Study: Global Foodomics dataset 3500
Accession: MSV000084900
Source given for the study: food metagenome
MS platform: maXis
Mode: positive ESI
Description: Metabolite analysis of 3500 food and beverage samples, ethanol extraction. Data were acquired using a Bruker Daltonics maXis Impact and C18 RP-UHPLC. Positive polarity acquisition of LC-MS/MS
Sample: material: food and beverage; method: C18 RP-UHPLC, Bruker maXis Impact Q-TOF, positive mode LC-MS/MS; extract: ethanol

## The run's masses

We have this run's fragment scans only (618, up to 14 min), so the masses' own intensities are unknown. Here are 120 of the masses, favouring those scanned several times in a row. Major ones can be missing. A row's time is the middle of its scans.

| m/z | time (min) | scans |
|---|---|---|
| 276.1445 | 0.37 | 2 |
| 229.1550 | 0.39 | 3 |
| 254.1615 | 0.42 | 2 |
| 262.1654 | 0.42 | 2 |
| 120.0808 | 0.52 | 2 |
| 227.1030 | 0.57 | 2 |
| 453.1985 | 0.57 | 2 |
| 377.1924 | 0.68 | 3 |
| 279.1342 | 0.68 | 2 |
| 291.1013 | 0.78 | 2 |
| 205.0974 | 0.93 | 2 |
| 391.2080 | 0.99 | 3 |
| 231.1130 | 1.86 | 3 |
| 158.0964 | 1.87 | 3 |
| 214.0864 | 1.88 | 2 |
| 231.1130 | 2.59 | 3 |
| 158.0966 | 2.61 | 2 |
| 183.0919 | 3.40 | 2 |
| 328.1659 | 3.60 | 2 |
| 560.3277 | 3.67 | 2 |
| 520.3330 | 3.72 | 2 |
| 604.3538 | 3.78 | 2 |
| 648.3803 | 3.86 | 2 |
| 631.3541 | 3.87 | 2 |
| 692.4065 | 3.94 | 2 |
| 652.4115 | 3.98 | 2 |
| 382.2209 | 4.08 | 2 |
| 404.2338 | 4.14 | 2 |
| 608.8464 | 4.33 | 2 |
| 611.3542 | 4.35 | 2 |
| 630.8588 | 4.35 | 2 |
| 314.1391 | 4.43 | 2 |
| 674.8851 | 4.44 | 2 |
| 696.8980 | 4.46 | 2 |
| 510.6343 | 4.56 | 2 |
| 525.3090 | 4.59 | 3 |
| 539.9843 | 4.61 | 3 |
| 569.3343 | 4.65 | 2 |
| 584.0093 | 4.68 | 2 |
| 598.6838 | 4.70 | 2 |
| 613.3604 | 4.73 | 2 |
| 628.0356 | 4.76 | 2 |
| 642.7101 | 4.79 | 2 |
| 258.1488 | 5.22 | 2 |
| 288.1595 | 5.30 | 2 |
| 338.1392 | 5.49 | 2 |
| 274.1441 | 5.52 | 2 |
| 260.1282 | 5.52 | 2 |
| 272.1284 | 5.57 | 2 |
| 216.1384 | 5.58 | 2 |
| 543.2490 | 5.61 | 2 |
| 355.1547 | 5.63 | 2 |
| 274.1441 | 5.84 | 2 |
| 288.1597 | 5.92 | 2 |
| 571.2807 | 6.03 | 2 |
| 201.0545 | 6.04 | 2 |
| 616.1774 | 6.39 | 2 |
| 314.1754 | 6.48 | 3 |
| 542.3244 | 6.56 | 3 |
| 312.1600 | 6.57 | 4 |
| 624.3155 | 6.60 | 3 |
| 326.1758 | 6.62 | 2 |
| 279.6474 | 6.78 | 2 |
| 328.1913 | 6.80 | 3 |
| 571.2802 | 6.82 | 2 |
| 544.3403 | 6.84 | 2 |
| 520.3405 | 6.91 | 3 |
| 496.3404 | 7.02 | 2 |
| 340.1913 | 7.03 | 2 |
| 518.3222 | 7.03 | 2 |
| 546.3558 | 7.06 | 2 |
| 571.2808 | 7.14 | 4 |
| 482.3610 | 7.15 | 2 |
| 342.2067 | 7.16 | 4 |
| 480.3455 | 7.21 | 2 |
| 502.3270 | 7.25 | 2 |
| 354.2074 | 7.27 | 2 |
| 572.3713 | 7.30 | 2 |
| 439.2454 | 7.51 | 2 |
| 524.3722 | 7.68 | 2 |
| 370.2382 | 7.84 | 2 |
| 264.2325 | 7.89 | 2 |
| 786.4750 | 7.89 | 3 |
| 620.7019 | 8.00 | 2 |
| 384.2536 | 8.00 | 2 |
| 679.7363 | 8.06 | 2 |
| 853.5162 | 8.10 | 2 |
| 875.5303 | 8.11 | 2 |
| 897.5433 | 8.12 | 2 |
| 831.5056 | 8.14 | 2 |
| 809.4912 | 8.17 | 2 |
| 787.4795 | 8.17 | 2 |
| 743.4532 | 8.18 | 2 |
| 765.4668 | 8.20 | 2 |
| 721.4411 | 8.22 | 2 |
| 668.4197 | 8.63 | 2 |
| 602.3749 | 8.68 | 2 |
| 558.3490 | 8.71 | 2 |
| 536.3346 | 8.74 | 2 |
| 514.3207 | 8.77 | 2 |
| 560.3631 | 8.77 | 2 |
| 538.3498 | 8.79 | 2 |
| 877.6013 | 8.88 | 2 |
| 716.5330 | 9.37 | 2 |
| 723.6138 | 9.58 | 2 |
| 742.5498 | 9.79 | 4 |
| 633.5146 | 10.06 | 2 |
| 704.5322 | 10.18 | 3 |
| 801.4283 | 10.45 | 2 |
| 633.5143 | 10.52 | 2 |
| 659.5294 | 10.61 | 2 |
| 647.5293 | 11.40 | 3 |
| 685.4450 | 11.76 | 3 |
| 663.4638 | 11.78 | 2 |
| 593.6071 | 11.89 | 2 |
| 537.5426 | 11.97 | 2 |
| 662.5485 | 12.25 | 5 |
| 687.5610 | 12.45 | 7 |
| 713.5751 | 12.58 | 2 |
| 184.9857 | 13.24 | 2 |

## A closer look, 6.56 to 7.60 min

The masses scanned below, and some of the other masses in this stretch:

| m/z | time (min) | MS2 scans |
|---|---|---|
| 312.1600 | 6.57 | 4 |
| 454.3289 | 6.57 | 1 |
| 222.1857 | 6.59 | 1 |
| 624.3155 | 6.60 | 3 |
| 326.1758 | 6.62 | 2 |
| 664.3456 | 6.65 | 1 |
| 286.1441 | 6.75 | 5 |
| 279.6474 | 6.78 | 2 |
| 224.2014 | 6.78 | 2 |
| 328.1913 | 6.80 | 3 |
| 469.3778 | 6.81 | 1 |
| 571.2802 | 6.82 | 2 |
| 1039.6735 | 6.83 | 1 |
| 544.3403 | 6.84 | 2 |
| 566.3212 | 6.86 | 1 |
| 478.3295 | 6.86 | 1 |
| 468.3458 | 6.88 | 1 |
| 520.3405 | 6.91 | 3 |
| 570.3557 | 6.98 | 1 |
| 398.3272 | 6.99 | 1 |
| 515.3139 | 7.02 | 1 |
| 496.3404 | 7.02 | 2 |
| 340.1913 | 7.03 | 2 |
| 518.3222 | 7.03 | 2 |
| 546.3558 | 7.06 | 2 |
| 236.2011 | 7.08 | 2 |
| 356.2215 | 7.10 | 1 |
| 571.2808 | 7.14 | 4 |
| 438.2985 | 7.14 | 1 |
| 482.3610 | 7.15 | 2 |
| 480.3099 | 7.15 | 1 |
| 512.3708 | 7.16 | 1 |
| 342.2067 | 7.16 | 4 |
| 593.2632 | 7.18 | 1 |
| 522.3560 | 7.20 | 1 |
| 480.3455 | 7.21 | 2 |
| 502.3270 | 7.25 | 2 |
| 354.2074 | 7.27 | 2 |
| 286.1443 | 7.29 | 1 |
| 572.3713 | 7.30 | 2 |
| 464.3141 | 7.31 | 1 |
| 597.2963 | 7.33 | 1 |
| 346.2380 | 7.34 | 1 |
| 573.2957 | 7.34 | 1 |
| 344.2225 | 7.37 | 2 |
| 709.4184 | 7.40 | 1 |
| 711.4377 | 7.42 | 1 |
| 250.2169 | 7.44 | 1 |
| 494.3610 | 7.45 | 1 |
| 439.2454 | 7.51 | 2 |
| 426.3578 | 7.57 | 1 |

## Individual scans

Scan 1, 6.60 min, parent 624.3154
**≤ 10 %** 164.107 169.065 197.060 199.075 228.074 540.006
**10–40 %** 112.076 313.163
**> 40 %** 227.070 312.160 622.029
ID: Small ions: 164.107 C10H14NO+, 112.076 C6H10NO+. No formula scored well. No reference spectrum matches.

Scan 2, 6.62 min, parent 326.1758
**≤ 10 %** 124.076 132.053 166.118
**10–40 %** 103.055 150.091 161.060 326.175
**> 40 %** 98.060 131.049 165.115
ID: The ion is C20H24NO3+. Confidence 1.00. Likely class: Benzodioxoles.
Assigned peaks: 326.175: C20H24NO3+ precursor; 165.115: C10H15NO+•; 161.060: C10H9O2+; 150.091: C9H12NO+; 131.049: C9H7O+; 124.076: C7H10NO+; 103.055: C8H7+; 98.060: C5H8NO+

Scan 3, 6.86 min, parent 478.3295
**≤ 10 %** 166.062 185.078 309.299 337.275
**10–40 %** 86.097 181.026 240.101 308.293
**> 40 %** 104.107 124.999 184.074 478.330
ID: The ion is C24H49NO6P+. Confidence 1.00. Likely class: Glycerophospholipids.
Assigned peaks: 478.330: C24H49NO6P+ precursor; 337.275: C21H37O3+; 240.101: C8H19NO5P+; 184.074: C5H15NO4P+; 181.026: C5H10O5P+; 166.062: C5H13NO3P+; 124.999: C2H6O4P+; 104.107: C5H14NO+; 86.097: C5H12N+

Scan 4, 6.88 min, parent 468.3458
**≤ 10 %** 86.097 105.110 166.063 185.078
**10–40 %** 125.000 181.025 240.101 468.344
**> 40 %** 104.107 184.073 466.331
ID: A weak lead: LPC O-15:0, C23H50NO6P, [M+H]+. Confidence 0.61.
Assigned peaks: 468.344: C23H51NO6P+ precursor; 184.073: C5H15NO4P+; 181.025: C5H10O5P+; 166.063: C5H13NO3P+; 125.000: C2H6O4P+; 104.107: C5H14NO+; 86.097: C5H12N+

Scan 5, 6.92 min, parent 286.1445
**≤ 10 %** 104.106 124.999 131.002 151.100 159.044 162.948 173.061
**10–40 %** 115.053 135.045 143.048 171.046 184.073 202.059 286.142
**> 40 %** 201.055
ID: Ion formula probably C17H20NO3+. Possibly formed in the source. Confidence 0.88.
Assigned peaks: 286.142: C17H20NO3+ precursor; 201.055: C12H9O3+ loss of C5H11N; 159.044: C10H7O2+; 143.048: C10H7O+; 135.045: C8H7O2+; 104.106: C5H14NO+

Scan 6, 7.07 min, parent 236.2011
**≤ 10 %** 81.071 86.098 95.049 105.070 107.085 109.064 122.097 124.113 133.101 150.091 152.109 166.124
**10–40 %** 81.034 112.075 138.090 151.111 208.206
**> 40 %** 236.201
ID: Likely the lipid FA 10:2 amide of piperidine (C15H25NO, [M+H]+). Confidence 0.76.
Assigned peaks: 236.201: C15H26NO+ precursor; 208.206: C14H26N+ loss of CO; 151.111: C10H15O+ loss of C5H11N; 150.091: C9H12NO+ loss of C6H14; 133.101: C10H13+; 124.113: C8H14N+; 122.097: C8H12N+; 112.075: C6H10NO+; 109.064: C7H9O+; 107.085: C8H11+; 105.070: C8H9+; 95.049: C6H7O+; 81.071: C6H9+; 81.034: C5H5O+

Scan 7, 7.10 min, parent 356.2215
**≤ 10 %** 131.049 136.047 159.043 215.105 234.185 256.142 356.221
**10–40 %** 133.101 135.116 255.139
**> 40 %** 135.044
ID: Small ions: 133.101 C10H13+. Candidate ion formulas, none certain: C22H30NO3+ 0.29. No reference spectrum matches.

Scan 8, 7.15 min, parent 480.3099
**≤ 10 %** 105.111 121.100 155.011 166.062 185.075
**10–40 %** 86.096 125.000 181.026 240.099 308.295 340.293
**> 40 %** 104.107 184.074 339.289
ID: The ion is C23H47NO7P+. Confidence 1.00. Likely class: Glycerophospholipids.
Assigned peaks: 339.289: C21H39O3+; 308.295: C20H38NO+; 240.099: C8H19NO5P+; 184.074: C5H15NO4P+; 181.026: C5H10O5P+; 166.062: C5H13NO3P+; 155.011: C3H8O5P+; 125.000: C2H6O4P+; 121.100: C9H13+; 104.107: C5H14NO+; 86.096: C5H12N+

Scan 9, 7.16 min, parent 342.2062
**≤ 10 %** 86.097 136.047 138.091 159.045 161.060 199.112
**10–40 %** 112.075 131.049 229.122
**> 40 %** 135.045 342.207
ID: Putatively Pipernonaline (C21H27NO3, [M+H]+): O=C(C=CCCCCC=Cc1ccc2c(c1)OCO2)N1CCCCC1.
Assigned peaks: 342.207: C21H28NO3+ precursor; 229.122: C15H17O2+; 199.112: C14H15O+; 161.060: C10H9O2+; 159.045: C10H7O2+; 138.091: C8H12NO+; 135.045: C8H7O2+; 131.049: C9H7O+; 112.075: C6H10NO+; 86.097: C5H12N+

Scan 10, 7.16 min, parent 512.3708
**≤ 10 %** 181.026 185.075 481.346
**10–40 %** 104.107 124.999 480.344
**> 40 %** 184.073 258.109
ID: Ion C25H55NO7P+, likely [M+H]+ of C25H54NO7P; structure open. Confidence 0.97. Likely class: Glycerophospholipids.
Assigned peaks: 480.344: C24H51NO6P+ loss of CH4O; 184.073: C5H15NO4P+; 181.026: C5H10O5P+; 124.999: C2H6O4P+; 104.107: C5H14NO+
Candidates for C25H54NO7P [M+H]+, with the chance of each: 1-O-(2-methoxyhexadecyl)-glycerol-3-phosphocholine, CCCCCCCCCCCCCCC(COCC(O)COP(=O)([O-])OCC[N+](C)(C)C)OC (0.23); CCCCCCCCCCCCCCCC(OC)OCC(O)COP(=O)([O-])OCC[N+](C)(C)C (in silico) (0.13); other (0.64)

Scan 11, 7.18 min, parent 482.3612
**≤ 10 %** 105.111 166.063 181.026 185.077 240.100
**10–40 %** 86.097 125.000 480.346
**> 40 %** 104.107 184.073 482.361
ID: Lipid LPC O-16:0 (C24H52NO6P, [M+H]+), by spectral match. The spectrum gives chain length, not branching or attachment site.
Assigned peaks: 482.361: C24H53NO6P+ precursor; 184.073: C5H15NO4P+; 166.063: C5H13NO3P+; 125.000: C2H6O4P+; 104.107: C5H14NO+; 86.097: C5H12N+

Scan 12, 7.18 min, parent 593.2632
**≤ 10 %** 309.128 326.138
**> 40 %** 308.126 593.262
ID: The ion is C34H38N2NaO6+. Confidence 0.96.
Assigned peaks: 593.262: C34H38N2NaO6+ precursor; 326.138: C19H20NO4+; 308.126: C17H19NNaO3+

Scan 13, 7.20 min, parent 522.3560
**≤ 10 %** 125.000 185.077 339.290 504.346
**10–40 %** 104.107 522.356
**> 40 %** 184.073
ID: Lipid: LPC 18:1 (C26H52NO7P, [M+H]+).
Assigned peaks: 522.356: C26H53NO7P+ precursor; 504.346: C26H51NO6P+ loss of H2O; 339.290: C21H39O3+; 184.073: C5H15NO4P+; 125.000: C2H6O4P+; 104.107: C5H14NO+

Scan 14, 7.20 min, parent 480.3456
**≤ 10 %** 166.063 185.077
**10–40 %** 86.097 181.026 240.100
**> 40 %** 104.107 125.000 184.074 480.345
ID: The ion is C24H51NO6P+. Confidence 1.00. Likely class: Glycerophospholipids.
Assigned peaks: 480.345: C24H51NO6P+ precursor; 240.100: C8H19NO5P+; 184.074: C5H15NO4P+; 181.026: C5H10O5P+; 166.063: C5H13NO3P+; 125.000: C2H6O4P+; 104.107: C5H14NO+; 86.097: C5H12N+

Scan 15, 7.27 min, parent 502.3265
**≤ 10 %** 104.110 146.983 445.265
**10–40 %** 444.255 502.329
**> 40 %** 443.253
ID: Ion C24H50NNaO6P+, likely [M+Na]+ of C24H50NO6P; structure open. Confidence 0.99. Likely class: Glycerophospholipids.
Assigned peaks: 502.329: C24H50NNaO6P+ precursor; 443.253: C21H41NaO6P+ loss of C3H9N; 146.983: C2H5NaO4P+

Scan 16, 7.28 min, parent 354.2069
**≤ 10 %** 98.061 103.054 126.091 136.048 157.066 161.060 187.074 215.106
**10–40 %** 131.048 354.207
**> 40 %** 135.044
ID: The ion is C22H28NO3+. Confidence 0.98. Likely class: Benzodioxoles. A better scan would help confirm this.
Assigned peaks: 354.207: C22H28NO3+ precursor; 215.106: C14H15O2+; 187.074: C12H11O2+; 161.060: C10H9O2+; 135.044: C8H7O2+; 131.048: C9H7O+; 126.091: C7H12NO+; 103.054: C8H7+; 98.061: C5H8NO+

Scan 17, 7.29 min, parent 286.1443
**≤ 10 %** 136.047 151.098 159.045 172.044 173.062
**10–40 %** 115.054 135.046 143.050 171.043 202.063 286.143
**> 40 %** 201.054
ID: Piperine, C17H19NO3, [M+H]+, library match (level 2). SMILES O=C(C=CC=Cc1ccc2c(c1)OCO2)N1CCCCC1 Isomers are not excluded. (Alkaloids and derivatives).
Assigned peaks: 286.143: C17H20NO3+ precursor; 171.043: C11H7O2+; 159.045: C10H7O2+; 143.050: C10H7O+; 115.054: C9H7+

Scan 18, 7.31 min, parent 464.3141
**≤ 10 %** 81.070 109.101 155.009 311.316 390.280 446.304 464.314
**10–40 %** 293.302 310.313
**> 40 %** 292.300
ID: A weak lead: LPE O-18:2, C23H46NO6P, [M+H]+. A better scan would help confirm this. Confidence 0.52.
Assigned peaks: 464.314: C23H47NO6P+ precursor; 446.304: C23H45NO5P+ loss of H2O; 292.300: C20H38N+; 109.101: C8H13+; 81.070: C6H9+

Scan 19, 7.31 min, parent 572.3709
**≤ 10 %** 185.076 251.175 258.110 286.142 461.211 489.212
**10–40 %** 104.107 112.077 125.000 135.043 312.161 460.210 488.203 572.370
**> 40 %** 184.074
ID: Level 3: LPC 22:4 | C30H54NO7P | [M+H]+.
Assigned peaks: 572.370: C30H55NO7P+ precursor; 286.142: C10H25NO6P+; 258.110: C8H21NO6P+; 184.074: C5H15NO4P+; 135.043: C8H7O2+; 125.000: C2H6O4P+; 104.107: C5H14NO+

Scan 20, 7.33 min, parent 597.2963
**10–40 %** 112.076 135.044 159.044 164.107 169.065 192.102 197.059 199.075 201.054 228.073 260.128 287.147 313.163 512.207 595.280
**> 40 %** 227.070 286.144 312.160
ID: Ion C36H41N2O6+, likely [M+H]+ of C36H40N2O6; structure open. Confidence 0.98. Likely class: Benzodioxoles.
Assigned peaks: 512.207: C31H30NO6+ loss of C5H11N; 312.160: C19H22NO3+; 286.144: C17H20NO3+; 260.128: C15H18NO3+; 227.070: C14H11O3+; 201.054: C12H9O3+; 199.075: C13H11O2+; 197.059: C13H9O2+; 192.102: C11H14NO2+; 169.065: C12H9O+; 164.107: C10H14NO+; 159.044: C10H7O2+; 135.044: C8H7O2+; 112.076: C6H10NO+
Candidates for C36H40N2O6 [M+H]+, with the chance of each: O=C(C1C=CC(C=Cc2ccc3c(c2)OCO3)C(C=Cc2ccc3c(c2)OCO3)C1C(=O)N1CCCCC1)N1CCCCC1 (0.07); Pipercyclobutanamide B, O=C(C=CC1C(C=CC=Cc2ccc3c(c2)OCO3)C(C(=O)N2CCCCC2)C1c1ccc2c(c1)OCO2)N1CCCCC1 (0.05); O=C(C=CC1C(C=Cc2ccc3c(c2)OCO3)C(C=Cc2ccc3c(c2)OCO3)C1C(=O)N1CCCCC1)N1CCCCC1 (0.04); O=C(C=CC1C(C=Cc2ccc3c(c2)OCO3)C(C=CC(=O)N2CCCCC2)C1c1ccc2c(c1)OCO2)N1CCCCC1 (in silico) (0.04); other (0.80)

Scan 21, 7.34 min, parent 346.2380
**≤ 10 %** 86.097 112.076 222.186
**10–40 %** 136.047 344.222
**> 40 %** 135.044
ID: Ion formula probably C21H32NO3+. Confidence 0.79. Likely class: Benzodioxoles.
Assigned peaks: 222.186: C14H24NO+; 135.044: C8H7O2+; 112.076: C6H10NO+; 86.097: C5H12N+

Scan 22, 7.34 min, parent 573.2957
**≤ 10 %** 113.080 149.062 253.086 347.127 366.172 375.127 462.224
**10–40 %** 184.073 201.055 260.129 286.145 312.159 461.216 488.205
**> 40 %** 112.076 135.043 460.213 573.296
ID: Ion C34H41N2O6+, likely [M+H]+ of C34H40N2O6; structure open. Confidence 0.98. Likely class: Benzodioxoles.
Assigned peaks: 573.296: C34H41N2O6+ precursor; 460.213: C28H30NO5+; 312.159: C19H22NO3+; 286.145: C17H20NO3+; 260.129: C15H18NO3+; 253.086: C16H13O3+; 201.055: C12H9O3+; 135.043: C8H7O2+; 112.076: C6H10NO+
Candidates for C34H40N2O6 [M+H]+, with the chance of each: O=C(C1C=CC(c2ccc3c(c2)OCO3)C(C(=O)N2CCCCC2)C1CCc1ccc2c(c1)OCO2)N1CCCCC1 (0.27); O=C(C=CC1C(CCc2ccc3c(c2)OCO3)C(C(=O)N2CCCCC2)C1c1ccc2c(c1)OCO2)N1CCCCC1 (0.06); O=C(C1C=CC(c2ccc3c(c2)OCO3)C(CCc2ccc3c(c2)OCO3)C1C(=O)N1CCCCC1)N1CCCCC1 (in silico) (0.05); other (0.62)

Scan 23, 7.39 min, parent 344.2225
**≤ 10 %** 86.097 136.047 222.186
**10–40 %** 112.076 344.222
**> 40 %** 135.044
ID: [M+H]+, C21H29NO3, O=C(CCCCCCC=Cc1ccc2c(c1)OCO2)N1CCCCC1, Piperolein B [level 2].
Assigned peaks: 344.222: C21H30NO3+ precursor; 222.186: C14H24NO+; 135.044: C8H7O2+; 112.076: C6H10NO+; 86.097: C5H12N+

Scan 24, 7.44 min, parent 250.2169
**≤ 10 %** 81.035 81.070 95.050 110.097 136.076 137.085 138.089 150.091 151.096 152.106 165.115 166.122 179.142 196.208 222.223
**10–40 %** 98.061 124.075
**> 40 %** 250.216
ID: A weak lead: FA 12:2 amide of pyrrolidine, C16H27NO, [M+H]+. Confidence 0.68.
Assigned peaks: 250.216: C16H28NO+ precursor; 222.223: C15H28N+ loss of CO; 179.142: C12H19O+ loss of C4H9N; 166.122: C10H16NO+ loss of C6H12; 165.115: C10H15NO+•; 152.106: C9H14NO+ loss of C7H14; 150.091: C9H12NO+; 136.076: C8H10NO+; 124.075: C7H10NO+; 110.097: C7H12N+; 98.061: C5H8NO+; 81.070: C6H9+

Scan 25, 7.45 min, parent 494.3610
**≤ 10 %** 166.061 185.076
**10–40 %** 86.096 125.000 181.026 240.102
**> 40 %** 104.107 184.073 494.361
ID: Ion C25H53NO6P+, likely [M+H]+ of C25H52NO6P; structure open. Confidence 0.99.
Assigned peaks: 494.361: C25H53NO6P+ precursor; 184.073: C5H15NO4P+; 181.026: C5H10O5P+; 125.000: C2H6O4P+; 104.107: C5H14NO+; 86.096: C5H12N+

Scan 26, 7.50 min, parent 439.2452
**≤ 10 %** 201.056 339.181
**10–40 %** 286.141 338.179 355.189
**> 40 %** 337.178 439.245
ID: Ion C25H36NaO5+, likely [M+Na]+ of C25H36O5; structure open. Confidence 0.96.
Assigned peaks: 439.245: C25H36NaO5+ precursor; 355.189: C20H28NaO4+ loss of C5H8O; 337.178: C20H26NaO3+

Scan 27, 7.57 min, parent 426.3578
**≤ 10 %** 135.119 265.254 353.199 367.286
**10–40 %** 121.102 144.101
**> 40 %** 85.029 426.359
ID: [M+H]+ of CAR 18:1, C25H47NO4 (rule-based lipid annotation).
Assigned peaks: 426.359: C25H48NO4+ precursor; 265.254: C18H33O+; 144.101: C7H14NO2+; 121.102: C9H13+; 85.029: C4H5O2+

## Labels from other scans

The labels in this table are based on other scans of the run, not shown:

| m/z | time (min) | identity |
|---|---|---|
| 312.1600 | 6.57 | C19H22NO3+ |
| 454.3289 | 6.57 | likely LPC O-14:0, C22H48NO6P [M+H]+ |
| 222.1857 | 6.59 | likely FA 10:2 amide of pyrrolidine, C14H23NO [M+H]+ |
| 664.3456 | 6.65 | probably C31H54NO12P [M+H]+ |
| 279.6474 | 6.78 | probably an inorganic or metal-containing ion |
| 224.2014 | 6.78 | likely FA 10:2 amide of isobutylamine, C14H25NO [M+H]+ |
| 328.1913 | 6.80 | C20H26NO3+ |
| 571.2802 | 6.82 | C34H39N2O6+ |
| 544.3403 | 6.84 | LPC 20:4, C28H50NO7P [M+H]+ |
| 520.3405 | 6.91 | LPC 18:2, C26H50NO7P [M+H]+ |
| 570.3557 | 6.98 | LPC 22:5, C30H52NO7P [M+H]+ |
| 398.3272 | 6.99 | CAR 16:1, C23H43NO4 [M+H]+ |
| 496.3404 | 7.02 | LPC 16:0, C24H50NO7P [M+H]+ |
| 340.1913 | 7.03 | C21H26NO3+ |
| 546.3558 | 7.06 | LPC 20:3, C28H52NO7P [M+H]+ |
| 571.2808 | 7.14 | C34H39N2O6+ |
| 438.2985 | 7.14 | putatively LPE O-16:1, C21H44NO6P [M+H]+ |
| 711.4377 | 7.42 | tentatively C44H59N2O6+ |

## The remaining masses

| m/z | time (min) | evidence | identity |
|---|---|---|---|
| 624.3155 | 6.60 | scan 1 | no label |
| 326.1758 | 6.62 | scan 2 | C20H24NO3+ |
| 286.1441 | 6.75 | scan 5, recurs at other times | tentatively C17H20NO3+ (perhaps background, or a peak's tail) |
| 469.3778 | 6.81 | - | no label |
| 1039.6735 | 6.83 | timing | probably [2M+H]+ of the molecule that gives 520.3405 (LPC 18:2) |
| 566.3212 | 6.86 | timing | probably [M+Na]+ of the molecule that gives 544.3403 (LPC 20:4) |
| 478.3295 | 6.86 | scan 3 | C24H49NO6P+ |
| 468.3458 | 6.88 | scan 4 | tentatively LPC O-15:0, C23H50NO6P [M+H]+ |
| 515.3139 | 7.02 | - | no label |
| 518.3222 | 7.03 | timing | probably [M+Na]+ of the molecule that gives 496.3404 (LPC 16:0) |
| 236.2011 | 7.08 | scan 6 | likely FA 10:2 amide of piperidine, C15H25NO [M+H]+ |
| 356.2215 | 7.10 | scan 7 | no label |
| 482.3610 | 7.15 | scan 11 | putatively LPC O-16:0, C24H52NO6P [M+H]+ |
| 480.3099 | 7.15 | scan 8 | C23H47NO7P+ |
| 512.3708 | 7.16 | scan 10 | probably C25H54NO7P [M+H]+ |
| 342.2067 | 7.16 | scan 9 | putatively Pipernonaline, C21H27NO3 [M+H]+ |
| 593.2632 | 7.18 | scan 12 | C34H38N2NaO6+ |
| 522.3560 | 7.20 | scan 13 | LPC 18:1, C26H52NO7P [M+H]+ |
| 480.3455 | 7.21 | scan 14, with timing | probably [M+H]+ of the molecule that gives 502.3270 (C24H50NO6P) |
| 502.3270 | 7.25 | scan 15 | probably C24H50NO6P [M+Na]+ |
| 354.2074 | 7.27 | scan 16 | probably C22H28NO3+ |
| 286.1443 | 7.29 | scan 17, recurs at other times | putatively Piperine, C17H19NO3 [M+H]+ (perhaps background, or a peak's tail) |
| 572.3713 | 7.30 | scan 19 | LPC 22:4, C30H54NO7P [M+H]+ |
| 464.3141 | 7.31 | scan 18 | tentatively LPE O-18:2, C23H46NO6P [M+H]+ |
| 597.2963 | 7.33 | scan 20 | probably C36H40N2O6 [M+H]+ |
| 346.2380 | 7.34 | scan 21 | tentatively C21H32NO3+ |
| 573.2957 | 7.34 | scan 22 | probably C34H40N2O6 [M+H]+ |
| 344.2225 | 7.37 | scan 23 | putatively Piperolein B, C21H29NO3 [M+H]+ |
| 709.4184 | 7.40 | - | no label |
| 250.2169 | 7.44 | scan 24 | tentatively FA 12:2 amide of pyrrolidine, C16H27NO [M+H]+ |
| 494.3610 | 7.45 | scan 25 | probably C25H52NO6P [M+H]+ |
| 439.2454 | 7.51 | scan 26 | probably C25H36O5 [M+Na]+ |
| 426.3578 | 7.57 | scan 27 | CAR 18:1, C25H47NO4 [M+H]+ |

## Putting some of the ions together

- At 6.84 min, 2 masses probably come from one molecule, LPC 20:4 (C28H50NO7P): 544.3403 [M+H]+ and 566.3212 [M+Na]+.
- At 6.91 min, 2 masses probably come from one molecule, LPC 18:2 (C26H50NO7P): 520.3405 [M+H]+ and 1039.6735 [2M+H]+.
- At 7.02 min, 2 masses probably come from one molecule, LPC 16:0 (C24H50NO7P): 496.3404 [M+H]+ and 518.3222 [M+Na]+.
- At 7.25 min, 2 masses probably come from one molecule, C24H50NO6P: 502.3270 [M+Na]+ and 480.3455 [M+H]+.